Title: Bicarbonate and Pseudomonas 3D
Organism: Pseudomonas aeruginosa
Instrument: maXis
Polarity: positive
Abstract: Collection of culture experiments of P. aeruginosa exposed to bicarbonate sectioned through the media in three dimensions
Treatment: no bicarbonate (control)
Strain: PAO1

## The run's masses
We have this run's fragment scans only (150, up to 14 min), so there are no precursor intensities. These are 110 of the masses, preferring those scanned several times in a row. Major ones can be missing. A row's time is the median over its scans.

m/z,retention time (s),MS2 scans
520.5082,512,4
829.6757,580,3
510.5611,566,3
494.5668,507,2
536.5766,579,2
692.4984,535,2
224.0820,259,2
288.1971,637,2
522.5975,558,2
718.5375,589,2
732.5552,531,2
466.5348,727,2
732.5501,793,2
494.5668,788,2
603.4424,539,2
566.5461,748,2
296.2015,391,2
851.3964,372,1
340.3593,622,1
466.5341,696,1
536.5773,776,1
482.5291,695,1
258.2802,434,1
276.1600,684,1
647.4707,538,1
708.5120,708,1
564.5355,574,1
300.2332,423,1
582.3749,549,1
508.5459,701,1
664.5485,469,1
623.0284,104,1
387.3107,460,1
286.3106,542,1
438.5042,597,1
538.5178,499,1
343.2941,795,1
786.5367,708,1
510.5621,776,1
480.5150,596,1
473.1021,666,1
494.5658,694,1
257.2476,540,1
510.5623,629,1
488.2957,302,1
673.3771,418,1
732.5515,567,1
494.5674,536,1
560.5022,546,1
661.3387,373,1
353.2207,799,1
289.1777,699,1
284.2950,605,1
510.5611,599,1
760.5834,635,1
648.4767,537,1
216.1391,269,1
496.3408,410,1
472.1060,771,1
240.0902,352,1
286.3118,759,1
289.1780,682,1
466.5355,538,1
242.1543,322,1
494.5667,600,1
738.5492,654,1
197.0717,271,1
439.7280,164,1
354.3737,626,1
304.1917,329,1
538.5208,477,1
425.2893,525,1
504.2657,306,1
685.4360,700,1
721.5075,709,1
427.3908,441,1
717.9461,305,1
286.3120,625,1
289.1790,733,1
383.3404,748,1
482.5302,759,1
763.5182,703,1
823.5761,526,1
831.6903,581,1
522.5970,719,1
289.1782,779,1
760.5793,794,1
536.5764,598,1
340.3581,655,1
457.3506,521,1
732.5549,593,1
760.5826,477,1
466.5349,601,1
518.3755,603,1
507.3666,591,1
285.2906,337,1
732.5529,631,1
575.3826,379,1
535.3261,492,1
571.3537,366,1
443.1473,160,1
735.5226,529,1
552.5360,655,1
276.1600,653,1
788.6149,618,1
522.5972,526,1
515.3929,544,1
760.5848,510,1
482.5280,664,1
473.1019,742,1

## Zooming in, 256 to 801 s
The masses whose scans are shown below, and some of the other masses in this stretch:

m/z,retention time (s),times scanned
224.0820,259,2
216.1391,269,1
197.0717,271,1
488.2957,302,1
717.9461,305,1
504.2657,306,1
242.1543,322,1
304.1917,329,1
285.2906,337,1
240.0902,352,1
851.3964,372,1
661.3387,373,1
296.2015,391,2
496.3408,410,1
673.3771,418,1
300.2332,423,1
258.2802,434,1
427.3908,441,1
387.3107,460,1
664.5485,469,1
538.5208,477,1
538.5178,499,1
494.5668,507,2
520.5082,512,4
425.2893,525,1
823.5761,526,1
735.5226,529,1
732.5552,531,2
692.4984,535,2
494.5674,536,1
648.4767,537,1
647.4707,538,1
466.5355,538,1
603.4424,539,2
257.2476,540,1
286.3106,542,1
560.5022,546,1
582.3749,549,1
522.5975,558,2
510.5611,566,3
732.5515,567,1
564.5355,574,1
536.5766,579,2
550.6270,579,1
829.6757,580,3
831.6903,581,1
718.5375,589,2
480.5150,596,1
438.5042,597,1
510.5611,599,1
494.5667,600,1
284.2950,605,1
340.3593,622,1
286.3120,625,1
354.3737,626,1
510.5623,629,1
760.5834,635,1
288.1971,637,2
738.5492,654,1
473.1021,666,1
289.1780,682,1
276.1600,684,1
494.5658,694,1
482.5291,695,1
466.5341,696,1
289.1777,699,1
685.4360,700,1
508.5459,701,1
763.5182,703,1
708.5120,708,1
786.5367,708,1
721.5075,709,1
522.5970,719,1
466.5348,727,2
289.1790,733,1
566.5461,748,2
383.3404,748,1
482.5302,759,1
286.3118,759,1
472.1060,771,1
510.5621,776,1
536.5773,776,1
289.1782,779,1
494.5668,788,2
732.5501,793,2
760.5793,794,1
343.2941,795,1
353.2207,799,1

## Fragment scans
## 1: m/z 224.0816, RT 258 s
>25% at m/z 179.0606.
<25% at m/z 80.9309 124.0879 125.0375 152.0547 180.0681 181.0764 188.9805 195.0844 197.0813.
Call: [M+H]+ of C13H9N3O, probably phenazine-1-carboxamide, NC(=O)c1cccc2nc3ccccc3nc12. Likely class: Diazanaphthalenes. A better scan would help confirm this.
Assigned peaks: m/z 181.0764 C12H9N2+ (loss of HNCO); m/z 180.0681 C12H8N2+•; m/z 179.0606 C12H7N2+ (loss of CH3NO)
Chance of each structure for C13H9N3O [M+H]+: phenazine-1-carboxamide, NC(=O)c1cccc2nc3ccccc3nc12, p=88%; other, p=12%

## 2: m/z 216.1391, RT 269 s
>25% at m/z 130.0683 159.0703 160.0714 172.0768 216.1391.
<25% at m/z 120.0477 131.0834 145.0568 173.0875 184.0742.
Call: Ion C14H18NO+, likely [M+H]+ of C14H17NO; structure open. Some main peaks are unassigned, so the spectrum may be mixed.

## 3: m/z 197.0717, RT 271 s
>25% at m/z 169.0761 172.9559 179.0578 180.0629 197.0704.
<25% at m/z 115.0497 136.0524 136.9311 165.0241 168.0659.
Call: Best ion formula, uncertain: C12H9N2O+.

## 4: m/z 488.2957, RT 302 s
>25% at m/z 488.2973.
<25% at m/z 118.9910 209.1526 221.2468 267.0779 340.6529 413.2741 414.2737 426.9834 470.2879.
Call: Best ion formula, uncertain: C26H43NNaO6+. A better scan would help confirm this.

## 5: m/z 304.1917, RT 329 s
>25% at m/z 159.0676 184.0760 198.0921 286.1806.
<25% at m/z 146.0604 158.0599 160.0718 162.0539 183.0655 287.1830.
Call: Precursor loses H2O to 286.1806. Formula candidates: C18H26NO3+, score 0.91. If right, neutral C18H25NO3, [M+H]+. Under C18H26NO3+: assigned ions: 286.1806 C18H24NO2+, 162.0539 C9H8NO2+, 158.0599 C10H8NO+, 146.0604 C9H8NO+.

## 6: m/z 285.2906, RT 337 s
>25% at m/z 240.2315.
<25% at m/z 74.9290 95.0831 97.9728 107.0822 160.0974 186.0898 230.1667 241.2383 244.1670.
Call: Ion C17H37N2O+, likely [M+H]+ of C17H36N2O; structure open. Some main peaks are unassigned, so the spectrum may be mixed.

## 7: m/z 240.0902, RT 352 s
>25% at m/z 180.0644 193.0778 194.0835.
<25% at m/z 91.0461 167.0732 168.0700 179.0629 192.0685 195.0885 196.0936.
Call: Precursor loses CH2O2 to 194.0835.

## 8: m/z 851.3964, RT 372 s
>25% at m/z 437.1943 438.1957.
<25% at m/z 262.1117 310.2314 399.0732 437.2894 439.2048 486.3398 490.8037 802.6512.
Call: Best ion formula, uncertain: C48H60NaO12+. A better scan would help confirm this.
Assigned peaks: m/z 399.0732 C20H15O9+

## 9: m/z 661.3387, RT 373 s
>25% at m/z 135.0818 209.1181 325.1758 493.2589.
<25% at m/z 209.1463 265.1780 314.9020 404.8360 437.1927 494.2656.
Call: Best ion formula, uncertain: C39H49O9+. A better scan would help confirm this.

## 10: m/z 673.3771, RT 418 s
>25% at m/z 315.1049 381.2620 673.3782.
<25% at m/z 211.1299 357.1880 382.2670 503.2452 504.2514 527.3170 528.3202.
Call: Tentatively Rha-Rha-C10-C10, CCCCCCCC(CC(=O)O)OC(=O)CC(CCCCCCC)OC1OC(C)C(O)C(O)C1OC1OC(C)C(O)C(O)C1O or a related isomer (C32H58O13, [M+Na]+). Likely class: Fatty Acyls.
Assigned peaks: m/z 673.3782 C32H58NaO13+ precursor; m/z 527.3170 C26H48NaO9+ (loss of C6H10O4); m/z 211.1299 C10H20NaO3+

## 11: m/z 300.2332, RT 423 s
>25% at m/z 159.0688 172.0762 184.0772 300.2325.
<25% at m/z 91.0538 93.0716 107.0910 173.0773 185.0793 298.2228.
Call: By mass alone: 91.0538 C7H7+. Commonly read as 91.0538 (benzyl or tropylium), though other structures fit.

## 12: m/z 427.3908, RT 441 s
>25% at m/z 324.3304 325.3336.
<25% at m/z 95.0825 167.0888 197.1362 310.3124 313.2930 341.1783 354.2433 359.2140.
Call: Best ion formula, uncertain: C25H51N2O3+. Some main peaks are unassigned, so the spectrum may be mixed.

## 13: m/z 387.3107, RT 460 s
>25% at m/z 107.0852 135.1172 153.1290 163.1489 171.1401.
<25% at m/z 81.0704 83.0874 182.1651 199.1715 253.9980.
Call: By mass alone: 163.1489 C12H19+, 135.1172 C10H15+, 107.0852 C8H11+, 81.0704 C6H9+.

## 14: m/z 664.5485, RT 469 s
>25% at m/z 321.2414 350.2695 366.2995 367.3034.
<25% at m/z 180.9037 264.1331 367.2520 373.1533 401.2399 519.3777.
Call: Best ion formula, uncertain: C40H74NO6+. A better scan would help confirm this.

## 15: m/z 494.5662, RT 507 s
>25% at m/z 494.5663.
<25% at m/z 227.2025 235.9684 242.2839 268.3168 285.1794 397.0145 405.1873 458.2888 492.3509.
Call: Best ion formula, uncertain: C34H72N+.

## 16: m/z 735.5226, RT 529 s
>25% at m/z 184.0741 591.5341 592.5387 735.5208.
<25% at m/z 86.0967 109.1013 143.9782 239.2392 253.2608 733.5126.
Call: By mass alone: 109.1013 C8H13+, 86.0967 C5H12N+.

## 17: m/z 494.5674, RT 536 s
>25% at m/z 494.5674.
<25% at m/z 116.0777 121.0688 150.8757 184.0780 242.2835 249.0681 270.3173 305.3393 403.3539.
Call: Best ion formula, uncertain: C34H72N+.

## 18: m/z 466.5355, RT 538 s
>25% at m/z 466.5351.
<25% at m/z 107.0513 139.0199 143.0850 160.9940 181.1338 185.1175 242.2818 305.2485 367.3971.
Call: Best ion formula, uncertain: C32H68N+.

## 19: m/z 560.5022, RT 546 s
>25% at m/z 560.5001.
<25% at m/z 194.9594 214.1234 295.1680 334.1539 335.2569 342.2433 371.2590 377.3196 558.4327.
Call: Composition C34H67NNaO3+; not identified further. This ion alone may not settle the call.

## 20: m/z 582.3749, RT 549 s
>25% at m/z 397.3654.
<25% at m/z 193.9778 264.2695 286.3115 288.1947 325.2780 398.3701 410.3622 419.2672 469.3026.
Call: Tentatively the lipid PS O-22:0 (C28H56NO9P, [M+H]+).
Assigned peaks: m/z 419.2672 C25H40O3P+; m/z 410.3622 C25H48NO3+ (loss of C3H9O6P); m/z 397.3654 C25H49O3+ (loss of C3H8NO6P); m/z 288.1947 C18H26NO2+; m/z 286.3115 C18H40NO+; m/z 264.2695 C18H34N+

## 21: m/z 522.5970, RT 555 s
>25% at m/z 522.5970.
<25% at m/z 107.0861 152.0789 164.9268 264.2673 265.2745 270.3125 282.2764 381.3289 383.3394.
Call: Best ion formula, uncertain: C36H76N+.

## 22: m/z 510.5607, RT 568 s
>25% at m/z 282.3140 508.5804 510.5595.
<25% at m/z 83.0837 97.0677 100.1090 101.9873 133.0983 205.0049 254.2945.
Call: Best ion formula, uncertain: C34H72NO+.

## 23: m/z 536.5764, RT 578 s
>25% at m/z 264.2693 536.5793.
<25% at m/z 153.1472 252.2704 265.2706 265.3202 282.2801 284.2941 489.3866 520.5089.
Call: Best ion formula, uncertain: C36H74NO+.
Assigned peaks: m/z 536.5793 C36H74NO+ precursor; m/z 284.2941 C18H38NO+; m/z 282.2801 C18H36NO+; m/z 264.2693 C18H34N+

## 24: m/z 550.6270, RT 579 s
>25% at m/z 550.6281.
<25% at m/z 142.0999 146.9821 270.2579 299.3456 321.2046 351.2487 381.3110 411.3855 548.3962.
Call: Best ion formula, uncertain: C38H80N+. A better scan would help confirm this. Some main peaks are unassigned, so the spectrum may be mixed.

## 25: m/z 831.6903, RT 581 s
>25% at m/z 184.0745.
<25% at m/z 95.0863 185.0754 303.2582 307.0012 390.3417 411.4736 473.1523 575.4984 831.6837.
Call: Best ion formula, uncertain: C47H96N2O7P+. A better scan would help confirm this.
Assigned peaks: m/z 831.6837 C47H96N2O7P+ precursor; m/z 95.0863 C7H11+

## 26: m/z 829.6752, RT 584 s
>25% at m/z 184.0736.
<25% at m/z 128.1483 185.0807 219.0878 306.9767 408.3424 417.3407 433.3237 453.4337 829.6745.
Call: Best ion formula, uncertain: C47H94N2O7P+. A better scan would help confirm this.
Assigned peaks: m/z 829.6745 C47H94N2O7P+ precursor; m/z 219.0878 C8H16N2O3P+; m/z 185.0807 C9H13O4+; m/z 184.0736 C5H15NO4P+

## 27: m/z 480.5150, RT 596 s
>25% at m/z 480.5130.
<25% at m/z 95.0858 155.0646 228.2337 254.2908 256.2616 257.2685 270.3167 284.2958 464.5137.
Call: Best ion formula, uncertain: C32H66NO+. A better scan would help confirm this.

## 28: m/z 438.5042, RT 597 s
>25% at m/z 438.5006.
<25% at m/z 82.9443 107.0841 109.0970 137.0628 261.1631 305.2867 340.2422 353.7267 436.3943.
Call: Best ion formula, uncertain: C30H64N+. A better scan would help confirm this. Some main peaks are unassigned, so the spectrum may be mixed.

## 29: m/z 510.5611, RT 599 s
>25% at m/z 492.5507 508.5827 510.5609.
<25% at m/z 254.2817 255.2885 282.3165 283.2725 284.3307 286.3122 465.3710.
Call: Best ion formula, uncertain: C34H72NO+. A better scan would help confirm this.

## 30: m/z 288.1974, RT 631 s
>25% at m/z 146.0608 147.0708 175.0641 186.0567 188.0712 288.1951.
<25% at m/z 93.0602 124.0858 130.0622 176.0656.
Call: Best ion formula, uncertain: C18H26NO2+.

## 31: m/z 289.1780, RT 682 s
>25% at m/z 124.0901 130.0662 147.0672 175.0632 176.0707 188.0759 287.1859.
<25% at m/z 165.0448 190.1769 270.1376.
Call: Best ion formula, uncertain: C18H25O3+. This spectrum alone may not be enough to confirm it. Some main peaks are unassigned, so the spectrum may be mixed.

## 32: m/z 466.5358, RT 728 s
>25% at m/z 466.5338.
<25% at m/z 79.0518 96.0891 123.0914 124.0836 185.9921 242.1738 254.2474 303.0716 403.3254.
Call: Best ion formula, uncertain: C32H68N+.

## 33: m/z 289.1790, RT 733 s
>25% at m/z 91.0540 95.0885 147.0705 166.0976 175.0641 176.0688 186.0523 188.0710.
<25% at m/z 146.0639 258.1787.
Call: By mass alone: 91.0540 C7H7+. Commonly read as 91.0540 (benzyl or tropylium), though other structures fit.

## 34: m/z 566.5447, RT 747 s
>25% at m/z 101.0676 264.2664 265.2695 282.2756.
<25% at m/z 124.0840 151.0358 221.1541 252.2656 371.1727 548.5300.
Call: No annotation.

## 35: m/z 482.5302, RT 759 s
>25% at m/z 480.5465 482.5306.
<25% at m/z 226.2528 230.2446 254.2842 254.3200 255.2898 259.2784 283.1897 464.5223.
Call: Composition C32H68NO+; not identified further. A better scan would help confirm this.

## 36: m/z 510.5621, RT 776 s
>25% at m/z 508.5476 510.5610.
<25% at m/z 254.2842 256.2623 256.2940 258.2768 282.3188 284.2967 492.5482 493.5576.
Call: Best ion formula, uncertain: C34H72NO+.

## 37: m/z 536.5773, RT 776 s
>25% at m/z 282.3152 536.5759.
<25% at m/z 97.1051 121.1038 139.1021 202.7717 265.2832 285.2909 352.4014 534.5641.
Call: Best ion formula, uncertain: C36H74NO+. Some main peaks are unassigned, so the spectrum may be mixed.

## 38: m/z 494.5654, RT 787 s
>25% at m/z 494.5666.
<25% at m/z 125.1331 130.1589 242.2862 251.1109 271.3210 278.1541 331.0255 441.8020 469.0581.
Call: Best ion formula, uncertain: C34H72N+.

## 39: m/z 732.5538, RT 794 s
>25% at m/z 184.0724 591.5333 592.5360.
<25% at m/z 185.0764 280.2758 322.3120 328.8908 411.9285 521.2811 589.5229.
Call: Composition C40H79NO8P+; not identified further.

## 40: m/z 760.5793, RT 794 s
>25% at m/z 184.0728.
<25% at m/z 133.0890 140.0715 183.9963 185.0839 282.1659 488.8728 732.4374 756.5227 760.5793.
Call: Best ion formula, uncertain: C42H83NO8P+. A better scan would help confirm this.

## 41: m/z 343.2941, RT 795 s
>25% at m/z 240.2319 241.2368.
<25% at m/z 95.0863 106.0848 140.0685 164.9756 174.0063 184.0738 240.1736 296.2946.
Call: Best ion formula, uncertain: C19H39N2O3+.
Assigned peaks: m/z 240.2319 C15H30NO+ (loss of C4H9NO2); m/z 106.0848 C4H12NO2+; m/z 95.0863 C7H11+

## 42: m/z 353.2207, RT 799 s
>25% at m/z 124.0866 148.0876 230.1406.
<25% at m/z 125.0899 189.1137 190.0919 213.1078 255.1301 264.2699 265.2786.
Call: No confident match or formula.

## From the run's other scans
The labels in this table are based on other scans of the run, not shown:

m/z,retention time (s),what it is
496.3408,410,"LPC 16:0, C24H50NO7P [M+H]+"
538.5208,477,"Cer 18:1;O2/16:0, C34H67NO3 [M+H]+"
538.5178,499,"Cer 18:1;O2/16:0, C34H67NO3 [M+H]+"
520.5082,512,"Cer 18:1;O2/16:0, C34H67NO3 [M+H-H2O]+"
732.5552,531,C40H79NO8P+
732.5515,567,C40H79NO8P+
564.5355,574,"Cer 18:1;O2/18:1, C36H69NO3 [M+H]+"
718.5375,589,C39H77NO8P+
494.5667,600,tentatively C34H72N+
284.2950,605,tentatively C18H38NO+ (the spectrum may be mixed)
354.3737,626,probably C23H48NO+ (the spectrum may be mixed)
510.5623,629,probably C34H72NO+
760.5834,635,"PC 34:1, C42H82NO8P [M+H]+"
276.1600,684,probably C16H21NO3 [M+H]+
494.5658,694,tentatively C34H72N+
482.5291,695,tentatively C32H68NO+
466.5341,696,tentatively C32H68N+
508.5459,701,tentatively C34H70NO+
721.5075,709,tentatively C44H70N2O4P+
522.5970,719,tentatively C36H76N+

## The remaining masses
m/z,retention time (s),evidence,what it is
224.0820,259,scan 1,"likely phenazine-1-carboxamide, C13H9N3O [M+H]+"
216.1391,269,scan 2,probably C14H17NO [M+H]+ (the spectrum may be mixed)
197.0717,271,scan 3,tentatively C12H9N2O+
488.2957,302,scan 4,tentatively C26H43NNaO6+
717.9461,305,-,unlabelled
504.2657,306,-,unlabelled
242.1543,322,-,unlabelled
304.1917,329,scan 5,unlabelled
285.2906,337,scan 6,probably C17H36N2O [M+H]+ (the spectrum may be mixed)
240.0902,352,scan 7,unlabelled
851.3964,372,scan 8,tentatively C48H60NaO12+
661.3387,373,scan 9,tentatively C39H49O9+
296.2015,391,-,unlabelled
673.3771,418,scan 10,"tentatively Rha-Rha-C10-C10 or an isomer, C32H58O13 [M+Na]+"
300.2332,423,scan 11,unlabelled
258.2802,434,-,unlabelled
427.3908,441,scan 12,tentatively C25H51N2O3+ (the spectrum may be mixed)
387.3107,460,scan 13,unlabelled
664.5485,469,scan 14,tentatively C40H74NO6+
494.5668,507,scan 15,tentatively C34H72N+
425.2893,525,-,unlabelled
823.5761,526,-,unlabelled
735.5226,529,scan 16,unlabelled
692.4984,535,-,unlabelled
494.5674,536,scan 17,tentatively C34H72N+
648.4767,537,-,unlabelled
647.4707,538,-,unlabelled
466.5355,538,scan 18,tentatively C32H68N+
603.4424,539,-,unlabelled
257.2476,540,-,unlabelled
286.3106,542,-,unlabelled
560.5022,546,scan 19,probably C34H67NNaO3+
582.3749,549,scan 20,"tentatively PS O-22:0, C28H56NO9P [M+H]+"
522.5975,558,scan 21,tentatively C36H76N+
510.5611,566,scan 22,tentatively C34H72NO+
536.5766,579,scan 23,tentatively C36H74NO+
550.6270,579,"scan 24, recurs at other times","tentatively C38H80N+ (the spectrum may be mixed) (perhaps background, or a peak's tail)"
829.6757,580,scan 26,tentatively C47H94N2O7P+
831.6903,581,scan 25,tentatively C47H96N2O7P+
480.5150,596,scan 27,tentatively C32H66NO+
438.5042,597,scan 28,tentatively C30H64N+ (the spectrum may be mixed)
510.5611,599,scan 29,tentatively C34H72NO+
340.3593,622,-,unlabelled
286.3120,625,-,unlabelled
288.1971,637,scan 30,tentatively C18H26NO2+
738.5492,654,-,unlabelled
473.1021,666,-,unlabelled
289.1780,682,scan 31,tentatively C18H25O3+ (the spectrum may be mixed)
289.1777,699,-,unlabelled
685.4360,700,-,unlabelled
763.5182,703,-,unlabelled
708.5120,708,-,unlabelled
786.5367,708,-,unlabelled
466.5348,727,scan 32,tentatively C32H68N+
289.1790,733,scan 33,unlabelled
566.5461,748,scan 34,unlabelled
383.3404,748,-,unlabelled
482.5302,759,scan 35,probably C32H68NO+
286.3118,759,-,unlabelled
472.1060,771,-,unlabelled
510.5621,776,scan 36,tentatively C34H72NO+
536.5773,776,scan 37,tentatively C36H74NO+ (the spectrum may be mixed)
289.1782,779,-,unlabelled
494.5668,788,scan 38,tentatively C34H72N+
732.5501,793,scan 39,probably C40H79NO8P+
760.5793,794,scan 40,tentatively C42H83NO8P+
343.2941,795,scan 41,tentatively C19H39N2O3+
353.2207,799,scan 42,unlabelled